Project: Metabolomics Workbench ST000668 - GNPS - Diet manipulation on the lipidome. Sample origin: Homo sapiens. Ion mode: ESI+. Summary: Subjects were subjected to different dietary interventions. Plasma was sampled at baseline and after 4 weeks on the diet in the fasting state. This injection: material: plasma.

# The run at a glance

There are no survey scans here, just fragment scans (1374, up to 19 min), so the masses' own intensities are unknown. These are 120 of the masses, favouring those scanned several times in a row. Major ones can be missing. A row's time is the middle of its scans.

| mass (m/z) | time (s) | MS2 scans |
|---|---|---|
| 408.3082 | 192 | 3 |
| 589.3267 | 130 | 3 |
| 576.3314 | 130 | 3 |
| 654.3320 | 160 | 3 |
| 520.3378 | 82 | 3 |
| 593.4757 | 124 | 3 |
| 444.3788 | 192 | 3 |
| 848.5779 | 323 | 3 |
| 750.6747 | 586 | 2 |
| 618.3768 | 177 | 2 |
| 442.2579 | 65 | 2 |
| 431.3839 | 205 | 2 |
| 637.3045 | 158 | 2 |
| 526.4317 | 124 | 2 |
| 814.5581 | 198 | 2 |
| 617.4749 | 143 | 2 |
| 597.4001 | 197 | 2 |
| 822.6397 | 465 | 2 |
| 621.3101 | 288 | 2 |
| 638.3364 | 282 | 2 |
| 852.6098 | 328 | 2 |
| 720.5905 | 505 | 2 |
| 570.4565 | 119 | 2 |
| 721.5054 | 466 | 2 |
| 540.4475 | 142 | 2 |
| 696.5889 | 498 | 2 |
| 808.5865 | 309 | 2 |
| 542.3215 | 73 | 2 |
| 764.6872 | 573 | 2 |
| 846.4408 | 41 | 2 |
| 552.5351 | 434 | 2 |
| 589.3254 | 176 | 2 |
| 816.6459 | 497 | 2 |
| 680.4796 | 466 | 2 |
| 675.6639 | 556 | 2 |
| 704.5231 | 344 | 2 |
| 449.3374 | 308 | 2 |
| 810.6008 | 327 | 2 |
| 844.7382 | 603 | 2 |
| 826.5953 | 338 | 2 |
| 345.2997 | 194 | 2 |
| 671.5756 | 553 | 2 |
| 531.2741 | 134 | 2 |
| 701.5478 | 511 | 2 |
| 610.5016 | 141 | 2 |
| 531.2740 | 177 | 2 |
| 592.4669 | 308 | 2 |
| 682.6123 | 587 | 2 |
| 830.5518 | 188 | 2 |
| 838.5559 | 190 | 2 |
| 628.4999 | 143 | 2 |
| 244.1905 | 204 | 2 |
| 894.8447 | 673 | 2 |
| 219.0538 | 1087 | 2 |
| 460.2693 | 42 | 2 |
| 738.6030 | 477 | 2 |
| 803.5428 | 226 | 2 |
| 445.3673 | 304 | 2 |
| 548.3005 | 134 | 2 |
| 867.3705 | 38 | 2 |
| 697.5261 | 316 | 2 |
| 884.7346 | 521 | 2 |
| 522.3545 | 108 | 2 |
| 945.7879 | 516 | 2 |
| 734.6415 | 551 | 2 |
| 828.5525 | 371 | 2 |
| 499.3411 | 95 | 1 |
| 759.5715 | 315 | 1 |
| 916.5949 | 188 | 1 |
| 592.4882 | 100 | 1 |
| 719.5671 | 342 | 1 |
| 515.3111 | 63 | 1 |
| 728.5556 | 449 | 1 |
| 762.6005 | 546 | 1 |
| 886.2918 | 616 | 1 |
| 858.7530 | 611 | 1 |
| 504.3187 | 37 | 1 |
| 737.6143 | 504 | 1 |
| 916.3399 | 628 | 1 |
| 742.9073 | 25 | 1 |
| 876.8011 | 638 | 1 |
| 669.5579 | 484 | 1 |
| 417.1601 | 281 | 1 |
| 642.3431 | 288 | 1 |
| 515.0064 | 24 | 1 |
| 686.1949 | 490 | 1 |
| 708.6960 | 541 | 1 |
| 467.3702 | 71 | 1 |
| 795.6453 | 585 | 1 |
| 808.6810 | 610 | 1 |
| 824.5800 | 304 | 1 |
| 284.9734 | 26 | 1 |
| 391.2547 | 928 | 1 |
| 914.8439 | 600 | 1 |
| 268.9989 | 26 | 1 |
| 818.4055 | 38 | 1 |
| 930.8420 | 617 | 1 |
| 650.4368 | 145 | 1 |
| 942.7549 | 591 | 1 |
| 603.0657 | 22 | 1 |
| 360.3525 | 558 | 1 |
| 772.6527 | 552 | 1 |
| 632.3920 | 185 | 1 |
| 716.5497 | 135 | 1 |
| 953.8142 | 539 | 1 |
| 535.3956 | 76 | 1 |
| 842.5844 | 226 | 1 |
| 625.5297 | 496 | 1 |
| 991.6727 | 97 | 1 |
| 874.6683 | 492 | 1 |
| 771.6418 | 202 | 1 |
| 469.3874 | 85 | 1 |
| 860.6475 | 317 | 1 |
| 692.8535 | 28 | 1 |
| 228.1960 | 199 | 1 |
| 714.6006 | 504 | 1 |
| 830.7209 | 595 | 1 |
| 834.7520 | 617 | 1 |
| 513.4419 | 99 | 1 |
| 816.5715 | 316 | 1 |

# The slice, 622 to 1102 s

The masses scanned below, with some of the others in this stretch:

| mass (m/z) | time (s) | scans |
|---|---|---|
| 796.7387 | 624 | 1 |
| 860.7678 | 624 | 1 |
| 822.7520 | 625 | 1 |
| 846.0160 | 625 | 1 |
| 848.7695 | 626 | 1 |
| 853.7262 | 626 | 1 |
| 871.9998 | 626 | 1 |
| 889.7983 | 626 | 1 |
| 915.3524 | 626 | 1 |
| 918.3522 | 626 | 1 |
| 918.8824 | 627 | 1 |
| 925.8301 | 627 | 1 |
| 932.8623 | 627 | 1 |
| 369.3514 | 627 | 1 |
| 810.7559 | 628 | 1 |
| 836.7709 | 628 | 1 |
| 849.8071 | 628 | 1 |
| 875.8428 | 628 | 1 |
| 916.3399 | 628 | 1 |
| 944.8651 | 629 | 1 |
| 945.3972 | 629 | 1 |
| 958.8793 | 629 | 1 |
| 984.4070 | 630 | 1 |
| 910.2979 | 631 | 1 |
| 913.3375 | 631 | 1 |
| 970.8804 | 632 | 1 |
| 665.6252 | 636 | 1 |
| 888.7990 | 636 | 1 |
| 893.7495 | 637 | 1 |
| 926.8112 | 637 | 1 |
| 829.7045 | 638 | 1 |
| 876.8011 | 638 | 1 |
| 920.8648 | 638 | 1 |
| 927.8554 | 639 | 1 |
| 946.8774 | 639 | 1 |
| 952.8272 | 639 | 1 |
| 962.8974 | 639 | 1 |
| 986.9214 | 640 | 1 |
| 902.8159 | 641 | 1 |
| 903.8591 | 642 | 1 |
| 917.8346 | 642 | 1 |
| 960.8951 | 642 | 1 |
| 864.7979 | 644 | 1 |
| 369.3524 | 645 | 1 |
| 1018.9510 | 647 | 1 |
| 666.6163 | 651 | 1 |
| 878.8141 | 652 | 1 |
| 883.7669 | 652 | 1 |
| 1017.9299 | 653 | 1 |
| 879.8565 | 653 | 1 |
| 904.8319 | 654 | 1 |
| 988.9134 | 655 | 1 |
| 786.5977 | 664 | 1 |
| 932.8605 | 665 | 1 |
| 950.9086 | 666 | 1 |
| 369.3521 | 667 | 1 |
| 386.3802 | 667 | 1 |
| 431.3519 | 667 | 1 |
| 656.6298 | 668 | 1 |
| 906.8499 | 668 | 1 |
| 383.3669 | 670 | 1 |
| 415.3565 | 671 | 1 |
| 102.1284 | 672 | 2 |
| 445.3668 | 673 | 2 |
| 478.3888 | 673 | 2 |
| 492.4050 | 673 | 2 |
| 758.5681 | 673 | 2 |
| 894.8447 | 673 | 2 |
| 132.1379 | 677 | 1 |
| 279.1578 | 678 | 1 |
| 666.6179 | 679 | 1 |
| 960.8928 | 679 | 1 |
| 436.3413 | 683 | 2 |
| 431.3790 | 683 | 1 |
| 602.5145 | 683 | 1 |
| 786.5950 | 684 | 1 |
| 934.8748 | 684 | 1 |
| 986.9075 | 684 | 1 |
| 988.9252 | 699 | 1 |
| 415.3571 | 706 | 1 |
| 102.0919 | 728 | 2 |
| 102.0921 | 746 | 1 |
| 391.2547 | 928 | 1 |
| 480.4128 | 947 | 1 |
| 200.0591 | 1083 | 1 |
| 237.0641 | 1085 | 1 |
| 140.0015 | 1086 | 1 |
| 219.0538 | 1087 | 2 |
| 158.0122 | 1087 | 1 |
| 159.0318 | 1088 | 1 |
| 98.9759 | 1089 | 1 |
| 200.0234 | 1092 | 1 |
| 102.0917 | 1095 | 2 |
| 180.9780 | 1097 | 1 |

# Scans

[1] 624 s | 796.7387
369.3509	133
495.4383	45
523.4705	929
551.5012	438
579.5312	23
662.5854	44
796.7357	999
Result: [M+NH4]+ of TG 46:0, C49H94O6 (rule-based lipid annotation). Sum composition; the individual chains are not resolved.
Peak assignments:
  369.3509 C27H45+
  495.4383 C31H59O4+
  523.4705 C33H63O4+
  551.5012 C35H67O4+
  796.7357 C49H98NO6+ (precursor)

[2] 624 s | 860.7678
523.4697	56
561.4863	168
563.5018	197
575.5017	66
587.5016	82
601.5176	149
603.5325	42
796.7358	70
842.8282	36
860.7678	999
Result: The ion is C54H102NO6+. (p = 1.00). Likely class: Glycerolipids.
Peak assignments:
  523.4697 C33H63O4+
  561.4863 C36H65O4+
  563.5018 C36H67O4+
  575.5017 C37H67O4+
  587.5016 C38H67O4+
  601.5176 C39H69O4+
  603.5325 C39H71O4+
  796.7358 C49H98NO6+ (C5H4 lost)
  860.7678 C54H102NO6+ (precursor)

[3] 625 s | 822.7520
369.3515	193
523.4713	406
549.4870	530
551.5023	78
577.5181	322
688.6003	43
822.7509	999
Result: [M+NH4]+ of TG 48:1, C51H96O6 (rule-based lipid annotation). Only the total of carbons and double bonds is known.
Peak assignments:
  369.3515 C27H45+
  523.4713 C33H63O4+
  549.4870 C35H65O4+
  551.5023 C35H67O4+
  577.5181 C37H69O4+
  822.7509 C51H100NO6+ (precursor)

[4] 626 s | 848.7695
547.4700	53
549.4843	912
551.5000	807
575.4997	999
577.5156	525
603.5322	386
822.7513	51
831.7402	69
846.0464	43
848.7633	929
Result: [M+NH4]+ of TG 50:2, C53H98O6 (rule-based lipid annotation).
Peak assignments:
  547.4700 C35H63O4+
  549.4843 C35H65O4+
  551.5000 C35H67O4+
  575.4997 C37H67O4+
  577.5156 C37H69O4+
  603.5322 C39H71O4+
  822.7513 C51H100NO6+ (C2H2 lost)
  831.7402 C53H99O6+ (NH3 lost)
  848.7633 C53H102NO6+ (precursor)

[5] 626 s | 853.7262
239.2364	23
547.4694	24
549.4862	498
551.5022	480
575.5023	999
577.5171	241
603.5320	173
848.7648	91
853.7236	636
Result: Comes out with scan 4, and the two masses fit one molecule, C53H98O6, as [M+NH4]+ there and [M+Na]+ here. The ion is then C53H98NaO6+.

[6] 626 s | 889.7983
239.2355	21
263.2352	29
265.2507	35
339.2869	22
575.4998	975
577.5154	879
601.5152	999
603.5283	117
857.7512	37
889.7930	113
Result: The ion is C55H105N2O6+. This ion alone may not settle the call. (p = 0.92).
Peak assignments:
  603.5283 C34H71N2O6+
  889.7930 C55H105N2O6+ (precursor)

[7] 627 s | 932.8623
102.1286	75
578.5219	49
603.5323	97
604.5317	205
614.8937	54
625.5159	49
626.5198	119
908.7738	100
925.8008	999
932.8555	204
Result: The ion is C59H114NO6+. A better scan would help confirm this. Much of the strong signal is not assigned to this ion.

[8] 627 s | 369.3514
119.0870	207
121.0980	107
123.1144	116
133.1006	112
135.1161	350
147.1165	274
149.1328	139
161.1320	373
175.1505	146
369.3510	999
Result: The ion is C27H45+. (p = 0.95). Likely class: Steroids and steroid derivatives. A better scan would help confirm this.
Peak assignments:
  133.1006 C10H13+
  135.1161 C10H15+
  147.1165 C11H15+
  149.1328 C11H17+
  161.1320 C12H17+
  369.3510 C27H45+ (precursor)

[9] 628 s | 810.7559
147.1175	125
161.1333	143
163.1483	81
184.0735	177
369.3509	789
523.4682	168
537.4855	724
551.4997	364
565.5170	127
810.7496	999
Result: Level 3: TG 47:0 | C50H96O6 | [M+NH4]+.
Peak assignments:
  147.1175 C11H15+
  161.1333 C12H17+
  163.1483 C12H19+
  369.3509 C27H45+
  523.4682 C33H63O4+
  537.4855 C34H65O4+
  551.4997 C35H67O4+
  565.5170 C36H69O4+
  810.7496 C50H100NO6+ (precursor)

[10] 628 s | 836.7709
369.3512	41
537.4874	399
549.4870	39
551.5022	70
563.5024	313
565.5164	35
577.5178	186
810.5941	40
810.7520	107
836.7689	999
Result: The ion is C52H102NO6+. (p = 1.00). Likely class: Glycerolipids.
Peak assignments:
  369.3512 C27H45+
  537.4874 C34H65O4+
  549.4870 C35H65O4+
  551.5022 C35H67O4+
  563.5024 C36H67O4+
  565.5164 C36H69O4+
  577.5178 C37H69O4+
  810.7520 C50H100NO6+ (C2H2 lost)
  836.7689 C52H102NO6+ (precursor)

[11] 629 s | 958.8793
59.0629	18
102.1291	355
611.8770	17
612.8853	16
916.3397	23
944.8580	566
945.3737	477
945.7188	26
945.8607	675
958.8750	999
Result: Ion formula probably C61H116NO6+. A better scan would help confirm this.

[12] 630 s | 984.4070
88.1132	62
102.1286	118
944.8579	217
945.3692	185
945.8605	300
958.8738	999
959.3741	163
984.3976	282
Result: Low-mass fragments fit 102.1286 C6H16N+, 88.1132 C5H14N+.

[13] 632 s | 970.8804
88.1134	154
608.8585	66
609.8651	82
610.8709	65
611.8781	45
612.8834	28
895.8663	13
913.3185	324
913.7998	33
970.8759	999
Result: Ion formula probably C62H116NO6+.

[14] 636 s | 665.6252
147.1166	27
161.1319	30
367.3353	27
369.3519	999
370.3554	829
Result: A weak lead: CE 19:1, C46H80O2, [M+H]+. (p = 0.61).
Peak assignments:
  369.3519 C27H45+

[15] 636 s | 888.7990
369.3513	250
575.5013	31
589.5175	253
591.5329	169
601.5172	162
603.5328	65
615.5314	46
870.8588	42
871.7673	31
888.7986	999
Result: Lipid: TG 53:3 (C56H102O6, [M+NH4]+).
Peak assignments:
  369.3513 C27H45+
  575.5013 C37H67O4+
  589.5175 C38H69O4+
  591.5329 C38H71O4+
  601.5172 C39H69O4+
  603.5328 C39H71O4+
  615.5314 C40H71O4+
  888.7986 C56H106NO6+ (precursor)

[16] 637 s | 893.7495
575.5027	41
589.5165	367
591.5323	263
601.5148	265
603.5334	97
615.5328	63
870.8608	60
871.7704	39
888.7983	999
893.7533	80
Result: Comes out with scan 15, and together they fit one molecule, C56H102O6, as [M+NH4]+ there and [M+Na]+ here. That would make the ion C56H102NaO6+.

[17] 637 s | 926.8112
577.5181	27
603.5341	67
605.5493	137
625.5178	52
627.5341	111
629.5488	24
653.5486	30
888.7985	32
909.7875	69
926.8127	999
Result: The ion is C59H108NO6+. (p = 1.00). Likely class: Glycerolipids.
Peak assignments:
  577.5181 C37H69O4+
  603.5341 C39H71O4+
  605.5493 C39H73O4+
  625.5178 C41H69O4+
  627.5341 C41H71O4+
  629.5488 C41H73O4+
  653.5486 C43H73O4+
  888.7985 C56H106NO6+ (C3H2 lost)
  909.7875 C59H105O6+ (NH3 lost)
  926.8127 C59H108NO6+ (precursor)

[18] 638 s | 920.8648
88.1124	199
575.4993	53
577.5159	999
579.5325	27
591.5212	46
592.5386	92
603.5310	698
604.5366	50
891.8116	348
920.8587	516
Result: C58H114NO6+; most likely C58H110O6 as [M+NH4]+. No structure assigned. (p = 0.87). Likely class: Glycerolipids.
Peak assignments:
  577.5159 C37H69O4+
  920.8587 C58H114NO6+ (precursor)

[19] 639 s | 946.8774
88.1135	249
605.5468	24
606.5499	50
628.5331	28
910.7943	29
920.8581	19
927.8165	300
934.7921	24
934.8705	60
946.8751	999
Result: Ion formula probably C60H116NO6+. A better scan would help confirm this.

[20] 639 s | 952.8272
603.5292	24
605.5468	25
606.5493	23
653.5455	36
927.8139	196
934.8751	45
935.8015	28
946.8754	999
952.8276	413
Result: The ion is C61H110NO6+. A better scan would help confirm this. Much of the strong signal is not assigned to this ion.

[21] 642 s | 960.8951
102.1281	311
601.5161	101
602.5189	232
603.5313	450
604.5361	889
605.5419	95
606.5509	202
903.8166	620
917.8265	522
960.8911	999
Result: Ion formula probably C61H118NO6+. A better scan would help confirm this.

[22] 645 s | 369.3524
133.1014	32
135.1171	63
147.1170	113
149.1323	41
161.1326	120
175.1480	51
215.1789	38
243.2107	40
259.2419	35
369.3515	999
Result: The ion is C27H45+. (p = 1.00). Likely class: Steroids and steroid derivatives.
Peak assignments:
  133.1014 C10H13+
  135.1171 C10H15+
  147.1170 C11H15+
  149.1323 C11H17+
  161.1326 C12H17+
  175.1480 C13H19+
  215.1789 C16H23+
  243.2107 C18H27+
  259.2419 C19H31+
  369.3515 C27H45+ (precursor)

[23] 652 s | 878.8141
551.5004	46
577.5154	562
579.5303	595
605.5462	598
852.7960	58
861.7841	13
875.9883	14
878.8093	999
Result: triacylglycerol; TG 52:1; C55H104O6; [M+NH4]+.
Peak assignments:
  551.5004 C35H67O4+
  577.5154 C37H69O4+
  579.5303 C37H71O4+
  605.5462 C39H73O4+
  852.7960 C53H106NO6+ (C2H2 lost)
  878.8093 C55H108NO6+ (precursor)

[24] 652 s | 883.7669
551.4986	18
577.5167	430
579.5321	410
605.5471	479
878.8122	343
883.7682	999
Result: Elutes with scan 23, and together they fit one molecule, C55H104O6, as [M+NH4]+ there and [M+Na]+ here. So this ion is probably C55H104NaO6+.

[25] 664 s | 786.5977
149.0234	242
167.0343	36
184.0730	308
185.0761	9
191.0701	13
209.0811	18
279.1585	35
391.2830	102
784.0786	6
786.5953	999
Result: phosphatidylcholine; PC 36:2; C44H84NO8P; [M+H]+.
Peak assignments:
  149.0234 C8H5O3+
  167.0343 C8H7O4+
  184.0730 C5H15NO4P+
  191.0701 C11H11O3+
  209.0811 C11H13O4+
  279.1585 C16H23O4+
  391.2830 C24H39O4+
  786.5953 C44H85NO8P+ (precursor)

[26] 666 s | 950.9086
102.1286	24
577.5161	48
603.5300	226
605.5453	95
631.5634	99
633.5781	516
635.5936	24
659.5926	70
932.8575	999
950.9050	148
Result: Ion formula probably C60H120NO6+. Much of the strong signal is not assigned to this ion.

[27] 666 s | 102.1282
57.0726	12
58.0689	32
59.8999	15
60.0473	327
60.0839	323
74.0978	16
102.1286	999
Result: Ion formula probably C6H16N+. Possibly formed in the source.

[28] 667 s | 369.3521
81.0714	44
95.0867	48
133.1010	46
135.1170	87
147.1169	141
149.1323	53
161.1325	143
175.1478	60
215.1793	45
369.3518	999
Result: The ion is C27H45+. (p = 1.00). Likely class: Steroids and steroid derivatives.
Peak assignments:
  133.1010 C10H13+
  135.1170 C10H15+
  147.1169 C11H15+
  149.1323 C11H17+
  161.1325 C12H17+
  175.1478 C13H19+
  215.1793 C16H23+
  369.3518 C27H45+ (precursor)

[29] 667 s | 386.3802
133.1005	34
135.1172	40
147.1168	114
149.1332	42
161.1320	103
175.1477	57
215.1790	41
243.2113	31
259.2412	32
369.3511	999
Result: The ion is C27H48N+. (p = 1.00). Likely class: Steroids and steroid derivatives.
Peak assignments:
  135.1172 C10H15+
  147.1168 C11H15+
  149.1332 C11H17+
  161.1320 C12H17+
  175.1477 C13H19+
  215.1790 C16H23+
  369.3511 C27H45+ (NH3 lost)

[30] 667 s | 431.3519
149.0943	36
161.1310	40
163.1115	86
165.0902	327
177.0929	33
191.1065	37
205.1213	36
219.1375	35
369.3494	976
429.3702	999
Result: Ion formula probably C28H47O3+. (p = 0.55).
Peak assignments:
  163.1115 C11H15O+
  165.0902 C10H13O2+
  369.3494 C27H45+ (CH2O3 lost)

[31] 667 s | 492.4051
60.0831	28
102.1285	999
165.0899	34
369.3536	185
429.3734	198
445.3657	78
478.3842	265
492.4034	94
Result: Formula candidates: C30H54NO4+ 0.78. The first would be C30H53NO4 as [M+H]+. Assuming C30H54NO4+: fragments: 445.3657 C29H49O3+, 429.3734 C29H49O2+, 369.3536 C27H45+, 102.1285 C6H16N+.

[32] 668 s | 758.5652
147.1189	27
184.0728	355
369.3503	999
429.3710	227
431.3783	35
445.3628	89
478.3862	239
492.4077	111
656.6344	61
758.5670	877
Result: Ion formula probably C42H81NO8P+. (p = 0.69).
Peak assignments:
  184.0728 C5H15NO4P+
  369.3503 C27H45+
  429.3710 C29H49O2+
  758.5670 C42H81NO8P+ (precursor)

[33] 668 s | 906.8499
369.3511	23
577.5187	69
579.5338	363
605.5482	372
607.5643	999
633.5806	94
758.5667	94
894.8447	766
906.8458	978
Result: The ion is C57H112NO6+. (p = 1.00). Likely class: Glycerolipids.
Peak assignments:
  577.5187 C37H69O4+
  579.5338 C37H71O4+
  605.5482 C39H73O4+
  607.5643 C39H75O4+
  633.5806 C41H77O4+
  906.8458 C57H112NO6+ (precursor)

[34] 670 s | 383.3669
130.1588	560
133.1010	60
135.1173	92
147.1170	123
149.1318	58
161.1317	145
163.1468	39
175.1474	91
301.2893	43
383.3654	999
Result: Low-mass fragments fit 147.1170 C11H15+, 135.1173 C10H15+, 133.1010 C10H13+, 130.1588 C8H20N+.

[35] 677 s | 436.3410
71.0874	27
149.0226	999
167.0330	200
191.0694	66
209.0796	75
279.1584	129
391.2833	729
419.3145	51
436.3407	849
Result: C26H46NO4+; most likely C26H42O4 as [M+NH4]+. No structure assigned. (p = 0.94). Likely class: Benzene and substituted derivatives.
Peak assignments:
  149.0226 C8H5O3+
  167.0330 C8H7O4+
  191.0694 C11H11O3+
  209.0796 C11H13O4+
  279.1584 C16H23O4+
  391.2833 C24H39O4+ (C2H7N lost)
  419.3145 C26H43O4+ (NH3 lost)
  436.3407 C26H46NO4+ (precursor)

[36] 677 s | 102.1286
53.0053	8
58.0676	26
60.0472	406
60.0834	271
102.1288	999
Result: Ion formula probably C6H16N+.

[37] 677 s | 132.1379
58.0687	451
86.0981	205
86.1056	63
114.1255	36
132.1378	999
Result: Ion formula probably C7H18NO+. The call may need more than this one scan.

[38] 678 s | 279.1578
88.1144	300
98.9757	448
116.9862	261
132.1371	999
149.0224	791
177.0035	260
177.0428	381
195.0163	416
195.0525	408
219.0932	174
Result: The ion is C16H23O4+. Possibly formed in the source. Much of the strong signal is not assigned to this ion.

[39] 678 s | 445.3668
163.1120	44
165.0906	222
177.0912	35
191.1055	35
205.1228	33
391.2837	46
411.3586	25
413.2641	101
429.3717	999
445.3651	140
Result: Ion formula probably C29H49O3+. The call may need more than this one scan.

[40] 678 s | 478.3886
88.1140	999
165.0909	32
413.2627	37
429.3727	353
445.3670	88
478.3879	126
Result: Ion formula probably C29H52NO4+. Much of the strong signal is not assigned to this ion.

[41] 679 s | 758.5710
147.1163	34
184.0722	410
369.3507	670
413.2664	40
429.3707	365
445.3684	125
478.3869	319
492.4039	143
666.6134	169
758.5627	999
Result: Lipid: PC 34:2 (C42H80NO8P, [M+H]+). Only the total of carbons and double bonds is known.
Peak assignments:
  147.1163 C11H15+
  184.0722 C5H15NO4P+
  369.3507 C27H45+
  429.3707 C29H49O2+
  445.3684 C29H49O3+
  478.3869 C29H52NO4+
  492.4039 C30H54NO4+
  758.5627 C42H81NO8P+ (precursor)

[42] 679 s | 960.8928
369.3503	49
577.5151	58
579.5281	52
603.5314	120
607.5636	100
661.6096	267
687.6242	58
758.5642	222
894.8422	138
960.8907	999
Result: The ion is C61H118NO6+. (p = 1.00). Likely class: Glycerolipids.
Peak assignments:
  369.3503 C27H45+
  577.5151 C37H69O4+
  603.5314 C39H71O4+
  607.5636 C39H75O4+
  661.6096 C43H81O4+
  687.6242 C45H83O4+
  894.8422 C56H112NO6+ (C5H6 lost)
  960.8907 C61H118NO6+ (precursor)

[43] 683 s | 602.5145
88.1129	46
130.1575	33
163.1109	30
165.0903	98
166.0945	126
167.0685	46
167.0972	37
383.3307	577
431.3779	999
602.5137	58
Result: Ion formula probably C38H68NO4+. (p = 0.55).
Peak assignments:
  88.1129 C5H14N+
  165.0903 C10H13O2+
  383.3307 C27H43O+
  431.3779 C28H49NO2+•
  602.5137 C38H68NO4+ (precursor)

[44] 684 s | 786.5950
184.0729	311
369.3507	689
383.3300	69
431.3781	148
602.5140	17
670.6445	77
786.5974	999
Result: Ion formula probably C44H85NO8P+. (p = 0.81). Likely class: Glycerophospholipids. A better scan would help confirm this.
Peak assignments:
  184.0729 C5H15NO4P+
  369.3507 C27H45+
  383.3300 C27H43O+
  786.5974 C44H85NO8P+ (precursor)

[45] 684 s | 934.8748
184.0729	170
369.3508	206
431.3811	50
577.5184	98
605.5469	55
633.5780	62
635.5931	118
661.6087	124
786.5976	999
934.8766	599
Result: The ion is C59H116NO6+.

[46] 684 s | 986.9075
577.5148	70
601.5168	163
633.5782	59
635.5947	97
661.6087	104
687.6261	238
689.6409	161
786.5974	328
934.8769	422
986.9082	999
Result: The ion is C63H120NO6+. (p = 0.93). Likely class: Glycerolipids.
Peak assignments:
  577.5148 C37H69O4+
  601.5168 C39H69O4+
  633.5782 C41H77O4+
  635.5947 C41H79O4+
  661.6087 C43H81O4+
  687.6261 C45H83O4+
  689.6409 C45H85O4+
  934.8769 C59H116NO6+ (C4H4 lost)
  986.9082 C63H120NO6+ (precursor)

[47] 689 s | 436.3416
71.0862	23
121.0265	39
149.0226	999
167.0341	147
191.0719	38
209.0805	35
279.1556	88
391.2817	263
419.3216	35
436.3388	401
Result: C26H46NO4+; most likely C26H42O4 as [M+NH4]+. No structure assigned. (p = 0.87). Likely class: Benzene and substituted derivatives. A better scan would help confirm this.
Peak assignments:
  149.0226 C8H5O3+
  167.0341 C8H7O4+
  391.2817 C24H39O4+ (C2H7N lost)
  436.3388 C26H46NO4+ (precursor)

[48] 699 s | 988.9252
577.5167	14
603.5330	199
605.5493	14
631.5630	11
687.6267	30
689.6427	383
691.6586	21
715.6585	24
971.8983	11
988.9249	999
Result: triacylglycerol; TG 60:2; C63H118O6; [M+NH4]+. Only the total of carbons and double bonds is known.
Peak assignments:
  603.5330 C39H71O4+
  687.6267 C45H83O4+
  689.6427 C45H85O4+
  691.6586 C45H87O4+
  715.6585 C47H87O4+
  988.9249 C63H122NO6+ (precursor)

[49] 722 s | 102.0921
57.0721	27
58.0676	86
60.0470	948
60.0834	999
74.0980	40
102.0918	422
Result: Ion formula probably C5H12NO+.

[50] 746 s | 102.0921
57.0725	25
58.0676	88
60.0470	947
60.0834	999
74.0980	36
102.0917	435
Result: Ion formula probably C5H12NO+.

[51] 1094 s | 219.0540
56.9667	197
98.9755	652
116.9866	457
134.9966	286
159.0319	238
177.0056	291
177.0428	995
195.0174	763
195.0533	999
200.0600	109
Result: Losses from the precursor: C2H2O to 177.0428, C2H4O2 to 159.0319.

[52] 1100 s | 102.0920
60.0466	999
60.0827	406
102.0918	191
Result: Ion formula probably C5H12NO+. Much of the strong signal is not assigned to this ion.

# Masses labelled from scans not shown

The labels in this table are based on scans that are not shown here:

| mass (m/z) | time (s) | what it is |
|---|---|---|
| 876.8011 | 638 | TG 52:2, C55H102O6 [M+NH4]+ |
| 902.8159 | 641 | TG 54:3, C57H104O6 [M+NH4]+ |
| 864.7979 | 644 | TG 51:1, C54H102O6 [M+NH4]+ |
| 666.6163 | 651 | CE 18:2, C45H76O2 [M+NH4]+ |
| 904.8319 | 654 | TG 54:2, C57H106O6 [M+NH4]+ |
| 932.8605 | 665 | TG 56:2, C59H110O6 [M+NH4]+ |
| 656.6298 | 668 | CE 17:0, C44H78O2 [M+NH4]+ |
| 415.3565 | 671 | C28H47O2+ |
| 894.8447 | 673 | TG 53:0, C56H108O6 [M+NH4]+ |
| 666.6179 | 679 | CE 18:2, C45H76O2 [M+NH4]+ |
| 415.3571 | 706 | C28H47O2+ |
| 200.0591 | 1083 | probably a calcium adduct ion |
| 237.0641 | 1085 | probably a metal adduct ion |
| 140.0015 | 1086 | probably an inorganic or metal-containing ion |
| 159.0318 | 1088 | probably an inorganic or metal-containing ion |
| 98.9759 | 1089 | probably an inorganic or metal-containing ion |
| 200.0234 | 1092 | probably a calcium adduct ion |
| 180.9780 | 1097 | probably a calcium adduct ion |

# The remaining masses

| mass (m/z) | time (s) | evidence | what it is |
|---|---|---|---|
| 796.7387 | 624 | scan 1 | TG 46:0, C49H94O6 [M+NH4]+ |
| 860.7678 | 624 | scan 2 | C54H102NO6+ |
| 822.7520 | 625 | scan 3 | TG 48:1, C51H96O6 [M+NH4]+ |
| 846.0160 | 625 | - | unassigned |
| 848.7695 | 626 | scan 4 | TG 50:2, C53H98O6 [M+NH4]+ |
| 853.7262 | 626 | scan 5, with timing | probably [M+Na]+ of the molecule that gives 848.7695 (TG 50:2) |
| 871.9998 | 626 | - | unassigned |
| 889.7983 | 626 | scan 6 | probably C55H105N2O6+ |
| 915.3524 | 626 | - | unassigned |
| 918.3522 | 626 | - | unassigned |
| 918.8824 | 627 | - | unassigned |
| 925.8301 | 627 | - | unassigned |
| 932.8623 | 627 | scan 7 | probably C59H114NO6+ (the spectrum may be mixed) |
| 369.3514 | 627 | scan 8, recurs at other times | probably C27H45+ (perhaps background, or a peak's tail) |
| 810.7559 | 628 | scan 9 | TG 47:0, C50H96O6 [M+NH4]+ |
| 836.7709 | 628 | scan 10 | C52H102NO6+ |
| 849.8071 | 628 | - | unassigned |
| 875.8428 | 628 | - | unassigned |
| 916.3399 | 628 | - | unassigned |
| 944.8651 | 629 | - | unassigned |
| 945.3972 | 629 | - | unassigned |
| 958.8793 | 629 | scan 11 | tentatively C61H116NO6+ |
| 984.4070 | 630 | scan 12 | unassigned |
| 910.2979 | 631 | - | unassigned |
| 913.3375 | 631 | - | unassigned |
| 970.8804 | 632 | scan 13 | tentatively C62H116NO6+ |
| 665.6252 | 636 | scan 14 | tentatively CE 19:1, C46H80O2 [M+H]+ |
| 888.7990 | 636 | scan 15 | TG 53:3, C56H102O6 [M+NH4]+ |
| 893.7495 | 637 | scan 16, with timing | probably [M+Na]+ of the molecule that gives 888.7990 (TG 53:3) |
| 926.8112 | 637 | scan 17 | C59H108NO6+ |
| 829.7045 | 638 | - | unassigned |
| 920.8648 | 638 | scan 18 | probably C58H110O6 [M+NH4]+ |
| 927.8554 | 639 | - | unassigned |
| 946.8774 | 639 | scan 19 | tentatively C60H116NO6+ |
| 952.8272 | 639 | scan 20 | probably C61H110NO6+ (the spectrum may be mixed) |
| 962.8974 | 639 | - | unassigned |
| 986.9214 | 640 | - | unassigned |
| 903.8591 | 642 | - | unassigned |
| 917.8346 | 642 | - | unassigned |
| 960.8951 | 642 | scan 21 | tentatively C61H118NO6+ |
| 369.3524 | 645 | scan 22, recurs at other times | C27H45+ (perhaps background, or a peak's tail) |
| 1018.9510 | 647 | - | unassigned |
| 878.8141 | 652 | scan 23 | TG 52:1, C55H104O6 [M+NH4]+ |
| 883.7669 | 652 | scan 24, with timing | probably [M+Na]+ of the molecule that gives 878.8141 (TG 52:1) |
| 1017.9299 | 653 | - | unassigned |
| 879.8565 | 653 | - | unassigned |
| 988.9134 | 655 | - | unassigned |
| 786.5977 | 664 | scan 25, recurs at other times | PC 36:2, C44H84NO8P [M+H]+ (perhaps background, or a peak's tail) |
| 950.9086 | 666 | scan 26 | tentatively C60H120NO6+ (the spectrum may be mixed) |
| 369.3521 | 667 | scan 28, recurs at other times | C27H45+ (perhaps background, or a peak's tail) |
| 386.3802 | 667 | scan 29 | C27H48N+ |
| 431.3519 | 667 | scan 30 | tentatively C28H47O3+ |
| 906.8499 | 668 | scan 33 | C57H112NO6+ |
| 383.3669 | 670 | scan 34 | unassigned |
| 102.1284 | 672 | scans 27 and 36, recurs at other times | tentatively C6H16N+ (perhaps background, or a peak's tail) |
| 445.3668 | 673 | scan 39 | tentatively C29H49O3+ |
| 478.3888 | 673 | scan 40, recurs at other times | tentatively C29H52NO4+ (the spectrum may be mixed) (perhaps background, or a peak's tail) |
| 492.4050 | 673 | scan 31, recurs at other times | unassigned (perhaps background, or a peak's tail) |
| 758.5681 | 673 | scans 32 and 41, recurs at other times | PC 34:2, C42H80NO8P [M+H]+ (perhaps background, or a peak's tail) |
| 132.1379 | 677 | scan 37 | tentatively C7H18NO+ |
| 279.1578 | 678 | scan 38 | probably C16H23O4+ (the spectrum may be mixed) |
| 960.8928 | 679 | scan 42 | C61H118NO6+ |
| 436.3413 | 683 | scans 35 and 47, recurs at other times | probably C26H42O4 [M+NH4]+ (perhaps background, or a peak's tail) |
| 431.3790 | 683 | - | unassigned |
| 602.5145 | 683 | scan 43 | tentatively C38H68NO4+ |
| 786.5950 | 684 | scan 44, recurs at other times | tentatively C44H85NO8P+ (perhaps background, or a peak's tail) |
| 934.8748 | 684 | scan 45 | probably C59H116NO6+ |
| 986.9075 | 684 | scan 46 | C63H120NO6+ |
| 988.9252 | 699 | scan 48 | TG 60:2, C63H118O6 [M+NH4]+ |
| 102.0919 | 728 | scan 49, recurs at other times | tentatively C5H12NO+ (perhaps background, or a peak's tail) |
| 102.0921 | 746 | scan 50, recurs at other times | tentatively C5H12NO+ (perhaps background, or a peak's tail) |
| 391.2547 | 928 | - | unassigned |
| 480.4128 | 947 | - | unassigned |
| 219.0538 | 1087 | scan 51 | unassigned |
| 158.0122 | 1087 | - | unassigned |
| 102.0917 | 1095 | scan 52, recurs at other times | tentatively C5H12NO+ (the spectrum may be mixed) (perhaps background, or a peak's tail) |

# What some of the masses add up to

- At 626 s, 2 masses probably come from one molecule, TG 50:2 (C53H98O6): 848.7695 [M+NH4]+ and 853.7262 [M+Na]+.
- At 636 s, 2 masses probably come from one molecule, TG 53:3 (C56H102O6): 888.7990 [M+NH4]+ and 893.7495 [M+Na]+.
- At 652 s, 2 masses probably come from one molecule, TG 52:1 (C55H104O6): 878.8141 [M+NH4]+ and 883.7669 [M+Na]+.